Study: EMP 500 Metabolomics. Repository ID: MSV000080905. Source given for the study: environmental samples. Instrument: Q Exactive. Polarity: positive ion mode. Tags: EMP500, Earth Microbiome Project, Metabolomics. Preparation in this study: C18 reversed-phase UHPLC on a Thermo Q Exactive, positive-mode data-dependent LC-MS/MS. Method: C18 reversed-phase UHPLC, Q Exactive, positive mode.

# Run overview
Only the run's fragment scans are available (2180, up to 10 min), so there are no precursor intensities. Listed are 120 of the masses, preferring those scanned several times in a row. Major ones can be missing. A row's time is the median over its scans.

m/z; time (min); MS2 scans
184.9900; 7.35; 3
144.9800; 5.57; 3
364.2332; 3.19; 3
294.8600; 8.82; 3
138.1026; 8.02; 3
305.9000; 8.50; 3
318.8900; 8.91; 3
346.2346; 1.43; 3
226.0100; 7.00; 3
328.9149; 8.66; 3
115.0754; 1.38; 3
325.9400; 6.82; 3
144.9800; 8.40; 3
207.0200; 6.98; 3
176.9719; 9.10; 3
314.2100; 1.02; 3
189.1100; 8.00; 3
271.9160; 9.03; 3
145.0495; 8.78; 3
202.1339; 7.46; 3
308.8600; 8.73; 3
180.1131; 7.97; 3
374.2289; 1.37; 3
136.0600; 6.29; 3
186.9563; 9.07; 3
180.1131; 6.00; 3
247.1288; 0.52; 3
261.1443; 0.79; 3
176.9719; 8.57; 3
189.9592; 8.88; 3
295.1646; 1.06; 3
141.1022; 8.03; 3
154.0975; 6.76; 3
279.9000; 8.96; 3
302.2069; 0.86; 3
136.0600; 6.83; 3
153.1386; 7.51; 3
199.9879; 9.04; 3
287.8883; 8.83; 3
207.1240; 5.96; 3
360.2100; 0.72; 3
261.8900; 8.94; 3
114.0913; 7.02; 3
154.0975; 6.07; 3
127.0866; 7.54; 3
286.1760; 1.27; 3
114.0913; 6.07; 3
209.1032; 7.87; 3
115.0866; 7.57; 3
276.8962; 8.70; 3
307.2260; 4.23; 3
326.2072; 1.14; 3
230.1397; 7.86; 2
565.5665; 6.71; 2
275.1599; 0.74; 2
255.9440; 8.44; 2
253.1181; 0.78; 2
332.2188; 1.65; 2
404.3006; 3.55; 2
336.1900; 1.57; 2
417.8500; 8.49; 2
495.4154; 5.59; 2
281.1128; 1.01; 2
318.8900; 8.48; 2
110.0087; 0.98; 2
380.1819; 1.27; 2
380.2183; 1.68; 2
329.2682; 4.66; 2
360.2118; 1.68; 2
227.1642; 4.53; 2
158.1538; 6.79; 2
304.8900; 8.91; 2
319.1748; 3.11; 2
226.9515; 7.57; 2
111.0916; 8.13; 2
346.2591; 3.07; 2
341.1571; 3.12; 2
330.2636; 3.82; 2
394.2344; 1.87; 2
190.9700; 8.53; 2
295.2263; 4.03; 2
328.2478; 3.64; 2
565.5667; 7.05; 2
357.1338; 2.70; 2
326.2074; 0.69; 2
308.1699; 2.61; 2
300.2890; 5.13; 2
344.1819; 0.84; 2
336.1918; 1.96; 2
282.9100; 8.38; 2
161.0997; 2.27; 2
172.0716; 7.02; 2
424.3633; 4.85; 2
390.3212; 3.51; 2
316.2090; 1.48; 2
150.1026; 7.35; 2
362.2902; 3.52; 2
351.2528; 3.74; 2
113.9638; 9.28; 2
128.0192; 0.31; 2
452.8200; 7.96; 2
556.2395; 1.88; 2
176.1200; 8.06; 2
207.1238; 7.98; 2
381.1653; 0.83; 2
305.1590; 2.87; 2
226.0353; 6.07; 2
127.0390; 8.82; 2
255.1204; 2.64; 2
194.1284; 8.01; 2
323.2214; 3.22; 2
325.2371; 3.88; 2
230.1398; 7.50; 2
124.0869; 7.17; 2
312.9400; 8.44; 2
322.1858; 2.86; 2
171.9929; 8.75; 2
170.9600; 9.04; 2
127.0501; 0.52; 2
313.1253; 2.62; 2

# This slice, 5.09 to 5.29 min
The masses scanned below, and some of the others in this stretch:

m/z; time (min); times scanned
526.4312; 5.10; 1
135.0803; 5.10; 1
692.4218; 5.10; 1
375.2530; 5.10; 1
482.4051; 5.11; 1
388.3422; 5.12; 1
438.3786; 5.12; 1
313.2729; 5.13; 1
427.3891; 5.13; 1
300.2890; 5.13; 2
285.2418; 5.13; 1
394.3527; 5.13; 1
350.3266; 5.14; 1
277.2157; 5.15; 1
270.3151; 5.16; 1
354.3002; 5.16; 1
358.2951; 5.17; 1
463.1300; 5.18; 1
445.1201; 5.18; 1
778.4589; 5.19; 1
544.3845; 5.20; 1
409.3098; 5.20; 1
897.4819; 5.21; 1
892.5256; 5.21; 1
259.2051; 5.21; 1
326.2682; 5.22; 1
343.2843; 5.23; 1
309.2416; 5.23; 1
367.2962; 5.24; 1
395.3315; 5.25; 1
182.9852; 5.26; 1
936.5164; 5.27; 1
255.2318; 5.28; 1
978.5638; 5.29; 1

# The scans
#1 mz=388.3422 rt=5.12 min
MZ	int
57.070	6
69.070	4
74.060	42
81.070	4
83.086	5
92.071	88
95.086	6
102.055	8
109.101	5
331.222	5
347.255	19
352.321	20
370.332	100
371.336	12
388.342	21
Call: A weak lead: FA 19:0;O amide of serinol, C22H45NO4, [M+H]+.
Annotated peaks: 57.070 = C4H9+; 69.070 = C5H9+; 74.060 = C3H8NO+; 81.070 = C6H9+; 83.086 = C6H11+; 92.071 = C3H10NO2+; 95.086 = C7H11+; 102.055 = C4H8NO2+; 109.101 = C8H13+; 352.321 = C22H42NO2+ (2 H2O lost); 370.332 = C22H44NO3+ (H2O lost); 388.342 = C22H46NO4+ precursor

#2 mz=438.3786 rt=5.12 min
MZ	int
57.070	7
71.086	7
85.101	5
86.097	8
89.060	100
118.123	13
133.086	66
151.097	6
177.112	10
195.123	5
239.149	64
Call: Ion C23H52NO6+, likely [M+NH4]+ of C23H48O6; structure open. Likely class: Organooxygen compounds.
Annotated peaks: 57.070 = C4H9+; 71.086 = C5H11+; 85.101 = C6H13+; 151.097 = C6H15O4+; 195.123 = C8H19O5+; 239.149 = C10H23O6+
Chance of each structure for C23H48O6 [M+NH4]+: 0.13 2-[2-[2-[2-(2-tridecoxyethoxy)ethoxy]ethoxy]ethoxy]ethanol, CCCCCCCCCCCCCOCCOCCOCCOCCOCCO; 0.08 CCCCCCCCCCCC(C)OCCOCCOCCOCCOCCO (in silico); 0.03 CCCCCCCC(CCCCC)OCCOCCOCCOCCOCCO; 0.76 none of these

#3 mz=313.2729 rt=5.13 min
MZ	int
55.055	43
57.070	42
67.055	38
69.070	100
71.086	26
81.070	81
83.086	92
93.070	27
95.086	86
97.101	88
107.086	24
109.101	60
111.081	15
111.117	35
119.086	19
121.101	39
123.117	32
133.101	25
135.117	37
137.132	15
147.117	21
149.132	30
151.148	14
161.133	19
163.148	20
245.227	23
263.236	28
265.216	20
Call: Composition C19H37O3+; not identified further. Likely class: Fatty Acyls.
Annotated peaks: 55.055 = C4H7+; 57.070 = C4H9+; 67.055 = C5H7+; 69.070 = C5H9+; 71.086 = C5H11+; 81.070 = C6H9+; 83.086 = C6H11+; 93.070 = C7H9+; 95.086 = C7H11+; 97.101 = C7H13+; 107.086 = C8H11+; 109.101 = C8H13+; 111.081 = C7H11O+; 111.117 = C8H15+; 119.086 = C9H11+; 121.101 = C9H13+; 123.117 = C9H15+; 133.101 = C10H13+; 135.117 = C10H15+; 137.132 = C10H17+; 147.117 = C11H15+; 149.132 = C11H17+; 151.148 = C11H19+; 161.133 = C12H17+; 163.148 = C12H19+; 245.227 = C18H29+; 263.236 = C18H31O+; 265.216 = C17H29O2+

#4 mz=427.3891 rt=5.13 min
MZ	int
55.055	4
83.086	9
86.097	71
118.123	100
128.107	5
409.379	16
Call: Composition C25H51N2O3+; not identified further.
Annotated peaks: 55.055 = C4H7+; 83.086 = C6H11+; 86.097 = C5H12N+; 118.123 = C6H16NO+; 128.107 = C7H14NO+; 409.379 = C25H49N2O2+ (H2O lost)

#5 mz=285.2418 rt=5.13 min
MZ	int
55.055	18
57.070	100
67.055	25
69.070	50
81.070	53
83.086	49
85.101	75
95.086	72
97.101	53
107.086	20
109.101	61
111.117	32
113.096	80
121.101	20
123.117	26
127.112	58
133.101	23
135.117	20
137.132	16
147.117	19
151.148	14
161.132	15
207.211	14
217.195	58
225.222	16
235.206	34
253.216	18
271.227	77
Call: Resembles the [M+H]+ spectrum of Methyl 12-hydroxyoctadecanoate (CCCCCCC(O)CCCCCCCCCCC(=O)OC, m/z 315.2894); the precursor differs by -C2H6. 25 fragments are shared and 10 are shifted. Formula C17H32O3, [M+H]+. Treat the relationship as a lead only.
Annotated peaks: 55.055 = C4H7+; 57.070 = C4H9+; 67.055 = C5H7+; 69.070 = C5H9+; 81.070 = C6H9+; 83.086 = C6H11+; 85.101 = C6H13+; 95.086 = C7H11+; 97.101 = C7H13+; 107.086 = C8H11+; 109.101 = C8H13+; 111.117 = C8H15+; 121.101 = C9H13+; 123.117 = C9H15+; 133.101 = C10H13+; 135.117 = C10H15+; 137.132 = C10H17+; 147.117 = C11H15+; 151.148 = C11H19+; 217.195 = C16H25+; 235.206 = C16H27O+

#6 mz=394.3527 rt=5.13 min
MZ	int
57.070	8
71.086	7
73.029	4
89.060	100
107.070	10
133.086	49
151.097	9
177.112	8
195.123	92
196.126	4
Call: Ion C21H48NO5+, likely [M+NH4]+ of C21H44O5; structure open. Likely class: Organooxygen compounds.
Annotated peaks: 57.070 = C4H9+; 71.086 = C5H11+; 73.029 = C3H5O2+; 107.070 = C4H11O3+; 151.097 = C6H15O4+; 195.123 = C8H19O5+
Chance of each structure for C21H44O5 [M+NH4]+: 0.13 2-[2-[2-(2-tridecoxyethoxy)ethoxy]ethoxy]ethanol, CCCCCCCCCCCCCOCCOCCOCCOCCO; 0.06 2-[2-[2-(2-tridecan-7-yloxyethoxy)ethoxy]ethoxy]ethanol, CCCCCCC(CCCCCC)OCCOCCOCCOCCO; 0.04 CCCCCCCCCCCC(C)OCCOCCOCCOCCO (in silico); 0.77 none of these

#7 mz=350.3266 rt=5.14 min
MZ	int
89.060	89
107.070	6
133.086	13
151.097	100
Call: Tentatively 2-[2-(2-tridecoxyethoxy)ethoxy]ethanol, CCCCCCCCCCCCCOCCOCCOCCO or a related isomer (C19H40O4, [M+NH4]+). Likely class: Organooxygen compounds.
Annotated peaks: 107.070 = C4H11O3+; 151.097 = C6H15O4+

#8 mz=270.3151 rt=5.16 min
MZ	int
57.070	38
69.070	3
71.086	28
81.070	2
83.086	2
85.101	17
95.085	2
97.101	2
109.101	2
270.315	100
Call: Composition C18H40N+; not identified further. Likely class: Organonitrogen compounds.
Annotated peaks: 57.070 = C4H9+; 69.070 = C5H9+; 71.086 = C5H11+; 83.086 = C6H11+; 85.101 = C6H13+; 97.101 = C7H13+; 270.315 = C18H40N+ precursor

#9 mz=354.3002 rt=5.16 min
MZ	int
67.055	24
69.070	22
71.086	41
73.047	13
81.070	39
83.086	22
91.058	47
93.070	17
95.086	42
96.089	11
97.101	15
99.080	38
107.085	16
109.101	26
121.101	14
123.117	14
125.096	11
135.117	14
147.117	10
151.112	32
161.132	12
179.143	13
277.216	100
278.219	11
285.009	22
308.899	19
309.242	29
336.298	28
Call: Ion C21H40NO3+, likely [M+NH4]+ of C21H36O3; structure open.
Annotated peaks: 67.055 = C5H7+; 69.070 = C5H9+; 71.086 = C5H11+; 81.070 = C6H9+; 83.086 = C6H11+; 93.070 = C7H9+; 95.086 = C7H11+; 97.101 = C7H13+; 99.080 = C6H11O+; 107.085 = C8H11+; 109.101 = C8H13+; 121.101 = C9H13+; 123.117 = C9H15+; 125.096 = C8H13O+; 135.117 = C10H15+; 147.117 = C11H15+; 151.112 = C10H15O+; 161.132 = C12H17+; 179.143 = C12H19O+; 277.216 = C18H29O2+; 309.242 = C19H33O3+ (C2H7N lost)

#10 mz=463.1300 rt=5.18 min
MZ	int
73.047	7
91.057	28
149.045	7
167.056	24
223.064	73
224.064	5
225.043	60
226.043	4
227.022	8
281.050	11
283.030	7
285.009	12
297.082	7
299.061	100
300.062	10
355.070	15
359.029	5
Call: [M+H-2H2O]+ of C23H25F3N2O5S; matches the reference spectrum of CC1CN(c2ccc(OC(F)(F)F)cc2)CC(C)N1S(=O)(=O)c1cccc2c1CC(C(=O)O)C2.
Annotated peaks: 91.057 = C4H11S+; 359.029 = C17H9F2N2O3S+

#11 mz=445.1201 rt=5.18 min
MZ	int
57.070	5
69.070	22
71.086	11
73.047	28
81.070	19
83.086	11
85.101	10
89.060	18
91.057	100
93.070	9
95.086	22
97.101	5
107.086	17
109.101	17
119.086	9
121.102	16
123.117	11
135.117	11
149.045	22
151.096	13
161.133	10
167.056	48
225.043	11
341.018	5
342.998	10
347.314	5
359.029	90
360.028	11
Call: Reads as siloxane background ion.

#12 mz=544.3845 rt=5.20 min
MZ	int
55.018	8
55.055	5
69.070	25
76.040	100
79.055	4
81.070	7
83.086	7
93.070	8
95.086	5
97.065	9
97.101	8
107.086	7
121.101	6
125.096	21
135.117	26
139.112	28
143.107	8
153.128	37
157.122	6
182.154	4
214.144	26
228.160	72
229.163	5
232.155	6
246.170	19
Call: Tentative composition C29H54NO8+.
Annotated peaks: 55.018 = C3H3O+; 55.055 = C4H7+; 69.070 = C5H9+; 76.040 = C2H6NO2+; 79.055 = C6H7+; 81.070 = C6H9+; 83.086 = C6H11+; 93.070 = C7H9+; 95.086 = C7H11+; 97.065 = C6H9O+; 97.101 = C7H13+; 107.086 = C8H11+; 121.101 = C9H13+; 125.096 = C8H13O+; 135.117 = C10H15+; 139.112 = C9H15O+; 143.107 = C8H15O2+; 153.128 = C10H17O+; 157.122 = C9H17O2+; 182.154 = C11H20NO+; 214.144 = C11H20NO3+; 228.160 = C12H22NO3+; 232.155 = C11H22NO4+; 246.170 = C12H24NO4+

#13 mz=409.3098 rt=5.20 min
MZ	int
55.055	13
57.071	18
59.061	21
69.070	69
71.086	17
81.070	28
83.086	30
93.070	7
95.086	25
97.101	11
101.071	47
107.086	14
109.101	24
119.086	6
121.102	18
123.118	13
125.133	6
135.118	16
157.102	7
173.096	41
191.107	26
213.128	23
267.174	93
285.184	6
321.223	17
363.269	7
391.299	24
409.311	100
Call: Tentative composition C28H41O2+.
Annotated peaks: 55.055 = C4H7+; 57.071 = C4H9+; 69.070 = C5H9+; 71.086 = C5H11+; 81.070 = C6H9+; 83.086 = C6H11+; 93.070 = C7H9+; 95.086 = C7H11+; 97.101 = C7H13+; 107.086 = C8H11+; 109.101 = C8H13+; 119.086 = C9H11+; 121.102 = C9H13+; 123.118 = C9H15+; 125.133 = C9H17+; 135.118 = C10H15+; 157.102 = C12H13+; 173.096 = C12H13O+; 191.107 = C12H15O2+; 213.128 = C15H17O+; 267.174 = C19H23O+; 285.184 = C19H25O2+; 321.223 = C23H29O+ (C5H12O lost); 363.269 = C26H35O+ (C2H6O lost); 391.299 = C28H39O+ (H2O lost); 409.311 = C28H41O2+ precursor

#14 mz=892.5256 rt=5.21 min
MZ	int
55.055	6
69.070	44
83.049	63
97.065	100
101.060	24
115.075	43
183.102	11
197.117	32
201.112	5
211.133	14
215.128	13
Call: Tentative composition C44H78NO17+.
Annotated peaks: 55.055 = C4H7+; 69.070 = C5H9+; 83.049 = C5H7O+; 97.065 = C6H9O+; 101.060 = C5H9O2+; 115.075 = C6H11O2+; 183.102 = C10H15O3+; 197.117 = C11H17O3+; 201.112 = C10H17O4+; 211.133 = C12H19O3+; 215.128 = C11H19O4+

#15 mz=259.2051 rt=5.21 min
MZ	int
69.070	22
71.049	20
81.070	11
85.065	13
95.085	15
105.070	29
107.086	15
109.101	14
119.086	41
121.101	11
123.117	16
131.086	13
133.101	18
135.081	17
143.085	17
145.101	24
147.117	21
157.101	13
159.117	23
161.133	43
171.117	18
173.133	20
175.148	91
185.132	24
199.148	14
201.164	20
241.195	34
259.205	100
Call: Composition C18H27O+; not identified further.
Annotated peaks: 69.070 = C5H9+; 71.049 = C4H7O+; 81.070 = C6H9+; 85.065 = C5H9O+; 95.085 = C7H11+; 105.070 = C8H9+; 107.086 = C8H11+; 109.101 = C8H13+; 119.086 = C9H11+; 121.101 = C9H13+; 123.117 = C9H15+; 131.086 = C10H11+; 133.101 = C10H13+; 135.081 = C9H11O+; 143.085 = C11H11+; 145.101 = C11H13+; 147.117 = C11H15+; 157.101 = C12H13+; 159.117 = C12H15+; 161.133 = C12H17+ (C6H10O lost); 171.117 = C13H15+ (C5H12O lost); 173.133 = C13H17+ (C5H10O lost); 175.148 = C13H19+ (C5H8O lost); 185.132 = C14H17+ (C4H10O lost); 199.148 = C15H19+ (C3H8O lost); 201.164 = C15H21+ (C3H6O lost); 241.195 = C18H25+ (H2O lost); 259.205 = C18H27O+ precursor

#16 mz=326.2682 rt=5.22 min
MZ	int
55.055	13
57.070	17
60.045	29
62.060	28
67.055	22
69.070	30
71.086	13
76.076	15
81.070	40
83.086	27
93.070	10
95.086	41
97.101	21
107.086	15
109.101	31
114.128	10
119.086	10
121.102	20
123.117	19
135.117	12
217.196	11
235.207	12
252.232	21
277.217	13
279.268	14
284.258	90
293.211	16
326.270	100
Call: Composition C19H36NO3+; not identified further.
Annotated peaks: 55.055 = C4H7+; 57.070 = C4H9+; 60.045 = C2H6NO+; 62.060 = C2H8NO+; 67.055 = C5H7+; 69.070 = C5H9+; 71.086 = C5H11+; 76.076 = C3H10NO+; 81.070 = C6H9+; 83.086 = C6H11+; 93.070 = C7H9+; 95.086 = C7H11+; 97.101 = C7H13+; 107.086 = C8H11+; 109.101 = C8H13+; 114.128 = C7H16N+; 119.086 = C9H11+; 121.102 = C9H13+; 123.117 = C9H15+; 135.117 = C10H15+; 217.196 = C16H25+; 235.207 = C16H27O+ (C3H9NO2 lost); 252.232 = C16H30NO+ (C3H6O2 lost); 277.217 = C18H29O2+; 284.258 = C17H34NO2+ (C2H2O lost); 326.270 = C19H36NO3+ precursor

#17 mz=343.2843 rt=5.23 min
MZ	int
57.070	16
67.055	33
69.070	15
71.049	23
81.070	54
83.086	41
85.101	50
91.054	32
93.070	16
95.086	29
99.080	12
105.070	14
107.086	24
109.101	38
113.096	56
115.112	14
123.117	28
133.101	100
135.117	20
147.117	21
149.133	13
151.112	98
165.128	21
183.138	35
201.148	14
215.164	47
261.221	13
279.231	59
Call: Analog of FA 18:1;O2; mass difference +28.0313, +C2H4. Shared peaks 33, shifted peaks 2. Ion C20H39O4+, neutral C20H38O4. The formula is firmer than the structure.
Annotated peaks: 57.070 = C4H9+; 67.055 = C5H7+; 69.070 = C5H9+; 71.049 = C4H7O+; 81.070 = C6H9+; 83.086 = C6H11+; 85.101 = C6H13+; 91.054 = C7H7+; 93.070 = C7H9+; 95.086 = C7H11+; 99.080 = C6H11O+; 107.086 = C8H11+; 109.101 = C8H13+; 113.096 = C7H13O+; 123.117 = C9H15+; 133.101 = C10H13+; 135.117 = C10H15+; 147.117 = C11H15+; 149.133 = C11H17+; 151.112 = C10H15O+; 165.128 = C11H17O+; 215.164 = C12H23O3+; 261.221 = C18H29O+; 279.231 = C18H31O2+

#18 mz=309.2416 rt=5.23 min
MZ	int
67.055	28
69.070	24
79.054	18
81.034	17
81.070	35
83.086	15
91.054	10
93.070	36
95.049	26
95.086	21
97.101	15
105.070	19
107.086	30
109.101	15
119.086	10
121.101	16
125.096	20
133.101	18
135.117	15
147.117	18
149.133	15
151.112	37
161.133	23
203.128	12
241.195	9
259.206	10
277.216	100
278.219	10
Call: Likely the lipid FA 18:3;O methyl ester (C19H32O3, [M+H]+).
Annotated peaks: 67.055 = C5H7+; 69.070 = C5H9+; 79.054 = C6H7+; 81.034 = C5H5O+; 81.070 = C6H9+; 83.086 = C6H11+; 91.054 = C7H7+; 93.070 = C7H9+; 95.049 = C6H7O+; 95.086 = C7H11+; 97.101 = C7H13+; 105.070 = C8H9+; 107.086 = C8H11+; 109.101 = C8H13+; 119.086 = C9H11+; 121.101 = C9H13+; 125.096 = C8H13O+; 133.101 = C10H13+; 135.117 = C10H15+; 147.117 = C11H15+; 149.133 = C11H17+; 151.112 = C10H15O+; 161.133 = C12H17+; 241.195 = C18H25+; 259.206 = C18H27O+; 277.216 = C18H29O2+ (CH4O lost)

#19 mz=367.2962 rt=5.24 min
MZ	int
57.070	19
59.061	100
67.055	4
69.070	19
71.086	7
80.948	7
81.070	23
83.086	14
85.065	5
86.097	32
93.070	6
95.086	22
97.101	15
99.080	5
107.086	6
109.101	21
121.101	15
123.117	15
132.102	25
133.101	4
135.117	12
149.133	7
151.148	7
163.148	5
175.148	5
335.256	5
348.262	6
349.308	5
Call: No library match. Ranked ion formulas (unconfirmed): C21H39N2O3+ 0.42. Fragments with one fitting formula: 151.148 C11H19+, 149.133 C11H17+, 135.117 C10H15+, 123.117 C9H15+, 121.101 C9H13+, 109.101 C8H13+, 107.086 C8H11+, 97.101 C7H13+, 95.086 C7H11+, 93.070 C7H9+, 86.097 C5H12N+, 83.086 C6H11+, 81.070 C6H9+, 71.086 C5H11+, 69.070 C5H9+, 59.061 C2H7N2+, 57.070 C4H9+. Commonly read as 86.097 (leucine or isoleucine immonium), though other structures fit.

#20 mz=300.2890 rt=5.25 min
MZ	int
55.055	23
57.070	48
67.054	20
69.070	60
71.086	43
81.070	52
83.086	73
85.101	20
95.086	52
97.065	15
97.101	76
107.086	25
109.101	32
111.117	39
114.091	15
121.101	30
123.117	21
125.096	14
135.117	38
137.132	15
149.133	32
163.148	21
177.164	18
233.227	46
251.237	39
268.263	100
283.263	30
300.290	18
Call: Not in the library, but it fragments like FA 18:1 amide offset by +18.0106 = +H2O. 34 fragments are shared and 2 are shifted. Ion formula C18H38NO2+. Likely change: water added: a hydrated form, or a less dehydrated ion of the same compound. The formula is firmer than the structure.
Annotated peaks: 55.055 = C4H7+; 57.070 = C4H9+; 67.054 = C5H7+; 69.070 = C5H9+; 71.086 = C5H11+; 81.070 = C6H9+; 83.086 = C6H11+; 85.101 = C6H13+; 95.086 = C7H11+; 97.065 = C6H9O+; 97.101 = C7H13+; 107.086 = C8H11+; 109.101 = C8H13+; 111.117 = C8H15+; 114.091 = C6H12NO+; 121.101 = C9H13+; 123.117 = C9H15+; 125.096 = C8H13O+; 135.117 = C10H15+; 137.132 = C10H17+; 149.133 = C11H17+; 163.148 = C12H19+; 283.263 = C18H35O2+ (NH3 lost); 300.290 = C18H38NO2+ precursor

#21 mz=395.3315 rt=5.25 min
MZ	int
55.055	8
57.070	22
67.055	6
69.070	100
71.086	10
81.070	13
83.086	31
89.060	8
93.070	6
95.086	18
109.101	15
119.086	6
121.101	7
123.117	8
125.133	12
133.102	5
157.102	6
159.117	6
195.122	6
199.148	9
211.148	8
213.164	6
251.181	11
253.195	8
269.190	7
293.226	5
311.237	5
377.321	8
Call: Ion C28H43O+, likely [M+H]+ of C28H42O; structure open. Likely class: Steroids and steroid derivatives.
Annotated peaks: 55.055 = C4H7+; 57.070 = C4H9+; 67.055 = C5H7+; 69.070 = C5H9+; 71.086 = C5H11+; 81.070 = C6H9+; 83.086 = C6H11+; 93.070 = C7H9+; 95.086 = C7H11+; 109.101 = C8H13+; 119.086 = C9H11+; 121.101 = C9H13+; 123.117 = C9H15+; 125.133 = C9H17+; 133.102 = C10H13+; 157.102 = C12H13+; 159.117 = C12H15+; 199.148 = C15H19+; 211.148 = C16H19+; 213.164 = C16H21+; 251.181 = C19H23+; 253.195 = C19H25+; 269.190 = C19H25O+; 293.226 = C22H29+; 311.237 = C22H31O+ (C6H12 lost); 377.321 = C28H41+ (H2O lost)
Chance of each structure: 0.18 CC(C)C(C)C=CC(C)C1CC=C2C3=C(CCC21C)C1(C)CCC(O)CC1=CC3 as [M+H]+; 0.14 Cerevisterol, CC(C)C(C)C=CC(C)C1CCC2C3=CC(O)C4(O)CC(O)CCC4(C)C3CCC21C as [M+H-2H2O]+; 0.68 none of these

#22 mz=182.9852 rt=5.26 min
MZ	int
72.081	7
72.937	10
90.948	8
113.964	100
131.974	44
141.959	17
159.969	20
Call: Reads as inorganic or metal-containing ion.

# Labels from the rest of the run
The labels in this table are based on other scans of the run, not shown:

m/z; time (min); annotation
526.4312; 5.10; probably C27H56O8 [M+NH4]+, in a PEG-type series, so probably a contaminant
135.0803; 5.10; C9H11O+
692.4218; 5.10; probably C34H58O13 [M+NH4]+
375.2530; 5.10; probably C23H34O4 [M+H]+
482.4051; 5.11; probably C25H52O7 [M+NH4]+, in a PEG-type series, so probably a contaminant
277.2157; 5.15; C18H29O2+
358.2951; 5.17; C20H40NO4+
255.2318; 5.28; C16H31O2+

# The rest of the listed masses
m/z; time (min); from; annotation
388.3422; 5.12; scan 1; tentatively FA 19:0;O amide of serinol, C22H45NO4 [M+H]+
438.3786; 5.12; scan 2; probably C23H48O6 [M+NH4]+, in a PEG-type series, so probably a contaminant
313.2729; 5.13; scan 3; C19H37O3+
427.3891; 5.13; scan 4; C25H51N2O3+
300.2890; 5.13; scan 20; C18H38NO2+
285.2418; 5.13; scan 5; probably C17H32O3 [M+H]+
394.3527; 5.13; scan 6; probably C21H44O5 [M+NH4]+, in a PEG-type series, so probably a contaminant
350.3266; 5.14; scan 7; tentatively 2-[2-(2-tridecoxyethoxy)ethoxy]ethanol or an isomer, C19H40O4 [M+NH4]+, usually a lab contaminant
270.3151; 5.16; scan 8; C18H40N+
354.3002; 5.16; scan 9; probably C21H36O3 [M+NH4]+
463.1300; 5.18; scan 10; putatively CC1CN(c2ccc(OC(F)(F)F)cc2)CC(C)N1S(=O)(=O)c1cccc2c1CC(C(=O)O)C2, C23H25F3N2O5S [M+H-2H2O]+
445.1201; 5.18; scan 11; probably a siloxane background ion
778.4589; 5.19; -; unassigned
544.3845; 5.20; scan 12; tentatively C29H54NO8+
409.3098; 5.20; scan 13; tentatively C28H41O2+
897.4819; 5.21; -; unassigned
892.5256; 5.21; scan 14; tentatively C44H78NO17+
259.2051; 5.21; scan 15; C18H27O+
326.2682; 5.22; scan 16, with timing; probably [M+NH4]+ of the molecule that gives 309.2416 (likely FA 18:3;O methyl ester)
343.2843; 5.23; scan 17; C20H39O4+
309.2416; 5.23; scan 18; likely FA 18:3;O methyl ester, C19H32O3 [M+H]+
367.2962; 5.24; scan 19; unassigned
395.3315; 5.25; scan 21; probably C28H42O [M+H]+
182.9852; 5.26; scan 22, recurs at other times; probably an inorganic or metal-containing ion (perhaps background, or a peak's tail)
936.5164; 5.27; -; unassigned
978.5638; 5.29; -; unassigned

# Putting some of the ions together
- At 5.23 min, 2 masses probably come from one molecule, likely FA 18:3;O methyl ester (C19H32O3): 309.2416 [M+H]+ and 326.2682 [M+NH4]+.